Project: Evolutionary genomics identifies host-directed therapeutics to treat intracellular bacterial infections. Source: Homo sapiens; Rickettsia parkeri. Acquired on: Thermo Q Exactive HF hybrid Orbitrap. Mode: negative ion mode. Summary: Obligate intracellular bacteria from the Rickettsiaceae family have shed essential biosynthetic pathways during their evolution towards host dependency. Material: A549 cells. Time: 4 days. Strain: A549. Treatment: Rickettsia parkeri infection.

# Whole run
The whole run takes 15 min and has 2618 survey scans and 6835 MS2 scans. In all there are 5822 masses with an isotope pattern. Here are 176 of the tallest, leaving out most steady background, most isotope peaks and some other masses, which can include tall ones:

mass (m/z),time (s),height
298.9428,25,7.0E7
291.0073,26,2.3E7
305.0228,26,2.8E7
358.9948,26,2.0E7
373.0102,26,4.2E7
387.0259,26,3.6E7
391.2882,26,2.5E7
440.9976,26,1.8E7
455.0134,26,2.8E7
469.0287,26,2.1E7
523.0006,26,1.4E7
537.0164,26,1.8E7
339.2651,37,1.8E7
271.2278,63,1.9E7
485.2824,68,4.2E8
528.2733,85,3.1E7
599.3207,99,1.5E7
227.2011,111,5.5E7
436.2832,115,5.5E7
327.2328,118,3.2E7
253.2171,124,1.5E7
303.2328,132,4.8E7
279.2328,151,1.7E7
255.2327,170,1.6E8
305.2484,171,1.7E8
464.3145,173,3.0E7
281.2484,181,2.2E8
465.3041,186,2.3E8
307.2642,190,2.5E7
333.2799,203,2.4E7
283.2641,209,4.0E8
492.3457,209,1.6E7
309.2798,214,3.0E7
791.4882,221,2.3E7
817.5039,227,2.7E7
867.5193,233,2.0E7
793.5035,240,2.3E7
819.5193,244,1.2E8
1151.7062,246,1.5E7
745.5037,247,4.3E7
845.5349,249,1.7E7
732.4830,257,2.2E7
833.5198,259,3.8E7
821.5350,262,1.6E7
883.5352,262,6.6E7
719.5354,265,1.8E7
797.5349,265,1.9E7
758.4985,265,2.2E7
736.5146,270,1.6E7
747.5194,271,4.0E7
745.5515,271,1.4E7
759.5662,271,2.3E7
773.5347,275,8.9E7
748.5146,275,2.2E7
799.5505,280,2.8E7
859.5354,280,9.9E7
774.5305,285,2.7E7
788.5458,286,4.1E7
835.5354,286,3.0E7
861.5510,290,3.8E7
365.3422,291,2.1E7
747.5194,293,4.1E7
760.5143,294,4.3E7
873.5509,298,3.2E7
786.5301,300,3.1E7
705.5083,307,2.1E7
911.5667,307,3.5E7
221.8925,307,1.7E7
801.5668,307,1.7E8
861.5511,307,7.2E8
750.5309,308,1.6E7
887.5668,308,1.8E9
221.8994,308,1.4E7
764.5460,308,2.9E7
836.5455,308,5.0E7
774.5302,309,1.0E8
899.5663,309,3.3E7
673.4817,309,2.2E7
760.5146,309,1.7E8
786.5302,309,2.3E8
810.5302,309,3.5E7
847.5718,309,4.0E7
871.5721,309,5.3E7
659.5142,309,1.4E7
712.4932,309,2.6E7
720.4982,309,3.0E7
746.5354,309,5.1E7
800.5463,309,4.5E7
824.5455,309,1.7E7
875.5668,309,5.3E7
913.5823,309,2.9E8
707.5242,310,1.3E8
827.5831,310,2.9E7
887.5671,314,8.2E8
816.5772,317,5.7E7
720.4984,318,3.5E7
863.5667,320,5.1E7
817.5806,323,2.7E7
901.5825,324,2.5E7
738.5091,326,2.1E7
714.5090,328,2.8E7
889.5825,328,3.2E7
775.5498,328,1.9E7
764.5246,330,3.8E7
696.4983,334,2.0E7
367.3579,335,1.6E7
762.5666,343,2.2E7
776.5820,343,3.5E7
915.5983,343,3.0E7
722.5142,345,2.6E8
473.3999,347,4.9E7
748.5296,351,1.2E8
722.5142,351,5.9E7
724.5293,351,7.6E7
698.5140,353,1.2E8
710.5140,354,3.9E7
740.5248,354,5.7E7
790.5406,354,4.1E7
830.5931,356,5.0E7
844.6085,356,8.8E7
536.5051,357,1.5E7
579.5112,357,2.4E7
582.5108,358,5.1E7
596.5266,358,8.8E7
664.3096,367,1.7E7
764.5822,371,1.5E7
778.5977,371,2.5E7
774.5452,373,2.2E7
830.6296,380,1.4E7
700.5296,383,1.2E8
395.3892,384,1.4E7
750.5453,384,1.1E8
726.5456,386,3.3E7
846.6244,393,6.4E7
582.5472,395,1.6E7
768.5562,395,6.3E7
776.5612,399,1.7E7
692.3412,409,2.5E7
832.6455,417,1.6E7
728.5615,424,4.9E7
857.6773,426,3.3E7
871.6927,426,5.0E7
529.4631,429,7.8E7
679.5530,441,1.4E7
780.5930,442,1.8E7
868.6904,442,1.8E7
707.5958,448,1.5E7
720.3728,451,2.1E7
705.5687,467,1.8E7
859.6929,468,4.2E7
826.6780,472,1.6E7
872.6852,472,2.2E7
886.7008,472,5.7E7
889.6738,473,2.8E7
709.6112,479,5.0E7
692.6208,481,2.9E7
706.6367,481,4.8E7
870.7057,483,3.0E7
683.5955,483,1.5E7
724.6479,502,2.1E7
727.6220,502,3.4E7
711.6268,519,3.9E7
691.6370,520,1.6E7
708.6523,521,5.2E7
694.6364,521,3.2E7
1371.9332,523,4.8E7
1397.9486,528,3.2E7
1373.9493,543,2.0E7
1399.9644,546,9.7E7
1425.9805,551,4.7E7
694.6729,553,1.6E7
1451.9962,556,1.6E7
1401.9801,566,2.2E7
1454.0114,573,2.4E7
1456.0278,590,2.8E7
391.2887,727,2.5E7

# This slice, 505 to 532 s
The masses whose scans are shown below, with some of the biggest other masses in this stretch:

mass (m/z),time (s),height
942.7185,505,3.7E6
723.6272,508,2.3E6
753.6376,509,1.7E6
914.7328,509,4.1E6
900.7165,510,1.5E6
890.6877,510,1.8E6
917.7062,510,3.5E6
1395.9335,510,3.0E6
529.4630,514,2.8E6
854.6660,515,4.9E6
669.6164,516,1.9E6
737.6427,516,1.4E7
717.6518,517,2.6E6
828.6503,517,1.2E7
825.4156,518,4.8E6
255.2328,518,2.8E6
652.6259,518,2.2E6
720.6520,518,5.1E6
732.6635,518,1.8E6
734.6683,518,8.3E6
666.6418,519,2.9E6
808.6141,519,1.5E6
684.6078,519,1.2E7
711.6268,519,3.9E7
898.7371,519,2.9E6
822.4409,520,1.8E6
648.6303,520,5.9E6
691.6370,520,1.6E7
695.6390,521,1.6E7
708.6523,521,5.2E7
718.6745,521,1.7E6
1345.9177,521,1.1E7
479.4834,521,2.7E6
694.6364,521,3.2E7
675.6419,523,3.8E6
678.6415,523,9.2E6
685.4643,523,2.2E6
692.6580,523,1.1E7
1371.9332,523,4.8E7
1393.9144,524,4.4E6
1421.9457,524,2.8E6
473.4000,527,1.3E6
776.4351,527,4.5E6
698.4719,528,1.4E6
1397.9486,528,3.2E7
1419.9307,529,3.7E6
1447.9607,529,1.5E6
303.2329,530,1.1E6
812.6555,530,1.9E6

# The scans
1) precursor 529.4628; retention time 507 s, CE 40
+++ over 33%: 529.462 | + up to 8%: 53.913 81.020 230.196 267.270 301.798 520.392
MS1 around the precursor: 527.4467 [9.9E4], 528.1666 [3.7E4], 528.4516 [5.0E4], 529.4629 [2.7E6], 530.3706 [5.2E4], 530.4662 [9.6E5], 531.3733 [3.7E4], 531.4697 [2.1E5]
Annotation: Tentative composition C35H61O3-. A better scan would help confirm this.

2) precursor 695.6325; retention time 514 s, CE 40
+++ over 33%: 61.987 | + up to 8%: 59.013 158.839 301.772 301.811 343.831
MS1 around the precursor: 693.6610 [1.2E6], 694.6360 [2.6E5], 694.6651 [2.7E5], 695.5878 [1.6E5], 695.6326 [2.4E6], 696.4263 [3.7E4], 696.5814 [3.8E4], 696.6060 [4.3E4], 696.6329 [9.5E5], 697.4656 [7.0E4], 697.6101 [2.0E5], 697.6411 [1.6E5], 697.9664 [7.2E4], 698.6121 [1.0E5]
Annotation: Likely inorganic or metal-containing ion.

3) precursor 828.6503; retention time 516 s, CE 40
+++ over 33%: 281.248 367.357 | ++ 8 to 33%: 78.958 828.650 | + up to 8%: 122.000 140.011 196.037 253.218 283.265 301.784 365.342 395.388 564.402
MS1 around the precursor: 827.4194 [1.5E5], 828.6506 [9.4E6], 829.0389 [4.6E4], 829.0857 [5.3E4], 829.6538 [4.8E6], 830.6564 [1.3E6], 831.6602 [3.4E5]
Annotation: Fragments are those of a phosphatidylethanolamine. Mass fits PE 18:1_24:0, C47H92NO8P, as [M-H]-.
Peak assignments: m/z 140.011 C2H7NO4P- | m/z 281.248 C18H33O2- | m/z 367.357 C24H47O2- | m/z 828.650 C47H91NO8P- precursor

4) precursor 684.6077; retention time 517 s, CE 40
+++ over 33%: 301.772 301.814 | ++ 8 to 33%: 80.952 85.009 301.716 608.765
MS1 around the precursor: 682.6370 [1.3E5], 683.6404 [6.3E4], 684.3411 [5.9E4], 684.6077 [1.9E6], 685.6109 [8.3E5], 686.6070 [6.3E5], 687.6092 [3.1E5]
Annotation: Likely inorganic or metal-containing ion.

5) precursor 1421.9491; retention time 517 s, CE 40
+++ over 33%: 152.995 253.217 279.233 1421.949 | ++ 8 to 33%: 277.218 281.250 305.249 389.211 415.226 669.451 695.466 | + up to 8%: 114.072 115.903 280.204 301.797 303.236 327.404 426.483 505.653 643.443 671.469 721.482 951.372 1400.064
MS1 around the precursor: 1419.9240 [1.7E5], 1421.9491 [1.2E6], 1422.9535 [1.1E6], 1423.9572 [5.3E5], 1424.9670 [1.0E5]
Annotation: Tentative composition C79H139O17P2-. A better scan would help confirm this.
Peak assignments: m/z 152.995 C3H6O5P- | m/z 253.217 C16H29O2- | m/z 279.233 C18H31O2- | m/z 389.211 C26H29O3- | m/z 1421.949 C79H139O17P2- precursor

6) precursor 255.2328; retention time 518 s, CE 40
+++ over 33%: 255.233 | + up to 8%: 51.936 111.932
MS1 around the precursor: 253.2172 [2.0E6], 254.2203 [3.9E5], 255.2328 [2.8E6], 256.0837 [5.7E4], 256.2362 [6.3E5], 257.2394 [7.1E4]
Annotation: Tentative composition C16H31O2-. A better scan would help confirm this.

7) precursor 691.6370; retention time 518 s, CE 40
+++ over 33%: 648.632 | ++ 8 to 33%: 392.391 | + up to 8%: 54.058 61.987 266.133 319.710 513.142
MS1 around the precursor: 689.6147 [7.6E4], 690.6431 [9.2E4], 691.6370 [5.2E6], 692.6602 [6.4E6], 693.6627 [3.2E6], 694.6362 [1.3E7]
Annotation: Likely inorganic or metal-containing ion.

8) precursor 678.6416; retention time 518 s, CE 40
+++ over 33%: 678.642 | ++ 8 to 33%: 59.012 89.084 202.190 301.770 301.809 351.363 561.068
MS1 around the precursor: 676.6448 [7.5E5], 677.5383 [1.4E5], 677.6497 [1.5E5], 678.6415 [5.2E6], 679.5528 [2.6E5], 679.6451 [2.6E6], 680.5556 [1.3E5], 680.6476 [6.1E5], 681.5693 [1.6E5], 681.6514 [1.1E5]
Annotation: Tentative composition C43H84NO4-. A better scan would help confirm this.

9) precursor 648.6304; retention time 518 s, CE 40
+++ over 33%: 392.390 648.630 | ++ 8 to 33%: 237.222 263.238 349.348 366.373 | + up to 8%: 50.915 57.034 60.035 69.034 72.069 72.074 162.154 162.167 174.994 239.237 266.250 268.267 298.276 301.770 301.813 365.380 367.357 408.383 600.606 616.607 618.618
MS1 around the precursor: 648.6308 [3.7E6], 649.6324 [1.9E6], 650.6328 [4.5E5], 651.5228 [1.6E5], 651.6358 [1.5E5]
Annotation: C42H83NO3, [M-H]-: Cer 42:1;O2 or an isomer (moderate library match). Compound class: ceramide.
Peak assignments: m/z 237.222 C16H29O- | m/z 239.237 C16H31O- | m/z 263.238 C18H31O- | m/z 266.250 C17H32NO- | m/z 349.348 C24H45O- | m/z 366.373 C24H48NO- | m/z 367.357 C24H47O2- | m/z 392.390 C26H50NO- | m/z 600.606 C41H78NO- | m/z 618.618 C41H80NO2- | m/z 648.630 C42H82NO3- precursor

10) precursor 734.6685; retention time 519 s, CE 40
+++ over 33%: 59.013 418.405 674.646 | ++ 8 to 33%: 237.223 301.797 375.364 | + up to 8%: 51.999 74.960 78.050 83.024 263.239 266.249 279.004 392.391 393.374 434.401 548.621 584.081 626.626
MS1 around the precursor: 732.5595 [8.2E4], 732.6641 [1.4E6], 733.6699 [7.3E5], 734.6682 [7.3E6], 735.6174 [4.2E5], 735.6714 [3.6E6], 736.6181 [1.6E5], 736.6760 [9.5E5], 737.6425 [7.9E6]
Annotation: Ion formula C46H88NO5-; adduct and structure open. Class: Sphingolipids.
Peak assignments: m/z 237.223 C16H29O- | m/z 263.239 C18H31O- | m/z 375.364 C26H47O- | m/z 393.374 C26H49O2- | m/z 418.405 C28H52NO- | m/z 674.646 C44H84NO3-

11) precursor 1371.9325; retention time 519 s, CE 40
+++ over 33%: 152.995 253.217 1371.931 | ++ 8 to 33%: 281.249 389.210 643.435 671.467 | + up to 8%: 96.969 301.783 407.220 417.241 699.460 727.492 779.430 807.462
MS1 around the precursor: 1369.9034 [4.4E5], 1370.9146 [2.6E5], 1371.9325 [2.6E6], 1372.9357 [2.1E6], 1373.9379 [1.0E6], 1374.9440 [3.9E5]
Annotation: Tentative composition C75H137O17P2-.
Peak assignments: m/z 96.969 H2O4P- | m/z 152.995 C3H6O5P- | m/z 253.217 C16H29O2- | m/z 281.249 C18H33O2- | m/z 389.210 C19H34O6P- | m/z 1371.931 C75H137O17P2- precursor

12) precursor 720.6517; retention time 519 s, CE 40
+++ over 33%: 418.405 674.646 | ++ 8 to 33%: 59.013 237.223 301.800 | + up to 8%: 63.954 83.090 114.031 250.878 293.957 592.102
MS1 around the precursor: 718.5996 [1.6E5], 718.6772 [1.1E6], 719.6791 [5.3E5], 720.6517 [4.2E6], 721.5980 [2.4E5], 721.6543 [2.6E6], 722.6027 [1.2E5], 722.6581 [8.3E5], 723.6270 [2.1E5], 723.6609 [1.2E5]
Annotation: Tentative composition C45H86NO5-. A better scan would help confirm this.
Peak assignments: m/z 237.223 C16H29O- | m/z 418.405 C28H52NO- | m/z 674.646 C44H84NO3-

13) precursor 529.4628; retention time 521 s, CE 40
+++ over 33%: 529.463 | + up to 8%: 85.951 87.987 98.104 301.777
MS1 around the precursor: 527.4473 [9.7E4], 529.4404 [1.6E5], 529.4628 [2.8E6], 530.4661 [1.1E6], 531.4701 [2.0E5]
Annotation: Tentative composition C35H61O3-. A better scan would help confirm this.

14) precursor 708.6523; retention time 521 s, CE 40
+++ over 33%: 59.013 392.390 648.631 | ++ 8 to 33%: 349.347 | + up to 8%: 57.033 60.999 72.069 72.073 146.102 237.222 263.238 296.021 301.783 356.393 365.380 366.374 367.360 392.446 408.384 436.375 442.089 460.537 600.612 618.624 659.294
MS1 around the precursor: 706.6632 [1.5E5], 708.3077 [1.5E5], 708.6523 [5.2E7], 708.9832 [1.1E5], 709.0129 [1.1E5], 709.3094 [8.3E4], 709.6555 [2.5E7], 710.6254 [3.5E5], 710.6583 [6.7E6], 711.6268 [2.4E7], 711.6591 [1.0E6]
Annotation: Appears at about the same time as scan 9, and together they fit one molecule, C42H83NO3, as [M-H]- there and [M+CH3COO]- here. So this ion is probably C44H86NO5-.
Peak assignments: m/z 237.222 C16H29O- | m/z 263.238 C18H31O- | m/z 349.347 C24H45O- | m/z 366.374 C24H48NO- | m/z 392.390 C26H50NO- | m/z 648.631 C42H82NO3-

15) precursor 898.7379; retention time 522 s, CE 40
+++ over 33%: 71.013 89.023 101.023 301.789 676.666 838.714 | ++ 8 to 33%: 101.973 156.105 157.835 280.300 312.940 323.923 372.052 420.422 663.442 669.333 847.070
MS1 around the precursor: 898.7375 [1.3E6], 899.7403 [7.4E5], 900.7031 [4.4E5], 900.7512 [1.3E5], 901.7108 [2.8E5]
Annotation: Ion formula C52H100NO10-; adduct and structure open. A better scan would help confirm this.

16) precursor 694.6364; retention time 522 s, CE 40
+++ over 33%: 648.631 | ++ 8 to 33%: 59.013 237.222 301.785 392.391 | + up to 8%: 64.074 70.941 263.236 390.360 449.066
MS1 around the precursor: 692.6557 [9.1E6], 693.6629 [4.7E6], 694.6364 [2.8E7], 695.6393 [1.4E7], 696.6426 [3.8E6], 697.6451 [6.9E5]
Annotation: Appears at about the same time as scan 9, and the two masses fit one molecule, C42H83NO3, as [M-H]- there and [M+HCOO]- here. The ion is then C43H84NO5-.

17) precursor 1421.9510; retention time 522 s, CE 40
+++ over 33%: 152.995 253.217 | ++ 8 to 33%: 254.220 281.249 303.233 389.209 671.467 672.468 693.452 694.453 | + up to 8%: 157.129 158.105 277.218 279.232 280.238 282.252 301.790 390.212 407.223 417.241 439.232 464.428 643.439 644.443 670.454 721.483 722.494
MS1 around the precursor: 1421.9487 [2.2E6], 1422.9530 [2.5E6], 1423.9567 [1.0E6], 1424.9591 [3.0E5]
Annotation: Tentative composition C79H139O17P2-. Class: Glycerophospholipids. A better scan would help confirm this.
Peak assignments: m/z 152.995 C3H6O5P- | m/z 253.217 C16H29O2- | m/z 279.232 C18H31O2- | m/z 281.249 C18H33O2- | m/z 303.233 C20H31O2- | m/z 389.209 C19H34O6P- | m/z 407.223 C26H31O4- | m/z 417.241 C21H38O6P-

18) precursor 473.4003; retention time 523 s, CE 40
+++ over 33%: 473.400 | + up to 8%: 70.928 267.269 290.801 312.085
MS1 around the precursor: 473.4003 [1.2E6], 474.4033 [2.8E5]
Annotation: Tentative composition C31H53O3-.

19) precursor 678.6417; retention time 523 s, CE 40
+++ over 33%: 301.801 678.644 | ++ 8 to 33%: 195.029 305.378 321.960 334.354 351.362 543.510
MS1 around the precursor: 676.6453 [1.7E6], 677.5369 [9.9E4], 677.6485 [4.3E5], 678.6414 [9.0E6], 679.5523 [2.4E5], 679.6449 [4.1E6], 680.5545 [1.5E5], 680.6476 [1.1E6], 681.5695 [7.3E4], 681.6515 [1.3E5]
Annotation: Tentative composition C43H84NO4-. A better scan would help confirm this.

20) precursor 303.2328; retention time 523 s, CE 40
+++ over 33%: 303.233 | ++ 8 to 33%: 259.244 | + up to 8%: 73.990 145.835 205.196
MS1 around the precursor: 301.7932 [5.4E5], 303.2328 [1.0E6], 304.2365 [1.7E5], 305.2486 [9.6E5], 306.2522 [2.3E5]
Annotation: C20H31O2-; most likely C20H32O2 as [M-H]-. No structure assigned. A better scan would help confirm this.
Peak assignments: m/z 205.196 C15H25- | m/z 259.244 C19H31- | m/z 303.233 C20H31O2- precursor

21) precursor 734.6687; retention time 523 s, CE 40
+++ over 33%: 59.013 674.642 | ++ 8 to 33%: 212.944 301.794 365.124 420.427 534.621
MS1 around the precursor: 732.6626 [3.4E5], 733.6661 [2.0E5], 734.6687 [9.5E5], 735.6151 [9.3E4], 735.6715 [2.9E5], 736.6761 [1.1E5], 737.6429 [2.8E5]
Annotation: Tentative composition C46H88NO5-. A better scan would help confirm this.

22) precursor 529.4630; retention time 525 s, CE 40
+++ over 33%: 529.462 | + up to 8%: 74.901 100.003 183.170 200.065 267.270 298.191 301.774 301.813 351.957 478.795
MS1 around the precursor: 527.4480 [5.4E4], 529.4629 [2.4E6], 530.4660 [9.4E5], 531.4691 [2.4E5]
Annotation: Tentative composition C35H61O3-. A better scan would help confirm this.

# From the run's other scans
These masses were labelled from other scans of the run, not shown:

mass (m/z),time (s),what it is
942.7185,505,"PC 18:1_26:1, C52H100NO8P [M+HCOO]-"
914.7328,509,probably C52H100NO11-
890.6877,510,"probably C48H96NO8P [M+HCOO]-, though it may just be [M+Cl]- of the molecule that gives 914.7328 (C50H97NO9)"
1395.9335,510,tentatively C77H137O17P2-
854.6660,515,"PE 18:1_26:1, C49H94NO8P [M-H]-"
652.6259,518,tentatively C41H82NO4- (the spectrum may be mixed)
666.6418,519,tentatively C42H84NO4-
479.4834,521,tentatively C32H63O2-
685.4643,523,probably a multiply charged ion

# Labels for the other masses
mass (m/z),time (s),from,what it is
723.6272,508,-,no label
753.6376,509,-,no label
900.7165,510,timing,probably [M+HCOO]- of the molecule that gives 914.7328 (C50H97NO9)
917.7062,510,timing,probably [M+NO3]- of the molecule that gives 914.7328 (C50H97NO9)
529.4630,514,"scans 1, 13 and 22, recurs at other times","tentatively C35H61O3- (perhaps background, or a peak's tail)"
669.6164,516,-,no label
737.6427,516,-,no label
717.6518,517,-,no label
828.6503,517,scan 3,"PE 18:1_24:0, C47H92NO8P [M-H]-"
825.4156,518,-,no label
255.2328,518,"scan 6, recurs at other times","tentatively C16H31O2- (perhaps background, or a peak's tail)"
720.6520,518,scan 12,tentatively C45H86NO5-
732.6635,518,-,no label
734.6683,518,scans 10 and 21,C46H88NO5-
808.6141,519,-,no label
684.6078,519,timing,probably [M+Cl]- of the molecule that gives 648.6303 (tentatively Cer 42:1;O2 or an isomer)
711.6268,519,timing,probably [M+NO3]- of the molecule that gives 648.6303 (tentatively Cer 42:1;O2 or an isomer)
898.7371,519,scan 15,probably C52H100NO10-
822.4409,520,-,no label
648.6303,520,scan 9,"tentatively Cer 42:1;O2 or an isomer, C42H83NO3 [M-H]-"
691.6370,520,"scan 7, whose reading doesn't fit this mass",no label
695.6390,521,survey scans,probably an isotope peak of 694.6364
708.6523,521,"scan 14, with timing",probably [M+CH3COO]- of the molecule that gives 648.6303 (tentatively Cer 42:1;O2 or an isomer)
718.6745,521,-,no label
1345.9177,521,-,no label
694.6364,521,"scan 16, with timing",probably [M+HCOO]- of the molecule that gives 648.6303 (tentatively Cer 42:1;O2 or an isomer)
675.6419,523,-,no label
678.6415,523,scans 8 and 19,tentatively C43H84NO4-
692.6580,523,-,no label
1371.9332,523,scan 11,tentatively C75H137O17P2-
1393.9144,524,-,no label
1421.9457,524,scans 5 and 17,tentatively C79H139O17P2-
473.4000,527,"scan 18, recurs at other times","tentatively C31H53O3- (perhaps background, or a peak's tail)"
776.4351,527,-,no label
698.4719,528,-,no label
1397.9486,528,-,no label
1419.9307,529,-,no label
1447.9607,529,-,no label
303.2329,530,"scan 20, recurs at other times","probably C20H32O2 [M-H]- (perhaps background, or a peak's tail)"
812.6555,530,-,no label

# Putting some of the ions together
- At 509 s, 3 masses probably come from one molecule, C50H97NO9: 914.7328 [M+CH3COO]-, 900.7165 [M+HCOO]- and 917.7062 [M+NO3]-.
- At 520 s, 5 masses probably come from one molecule, tentatively Cer 42:1;O2 or an isomer (C42H83NO3): 648.6303 [M-H]-, 694.6364 [M+HCOO]-, 708.6523 [M+CH3COO]-, 684.6078 [M+Cl]- and 711.6268 [M+NO3]-.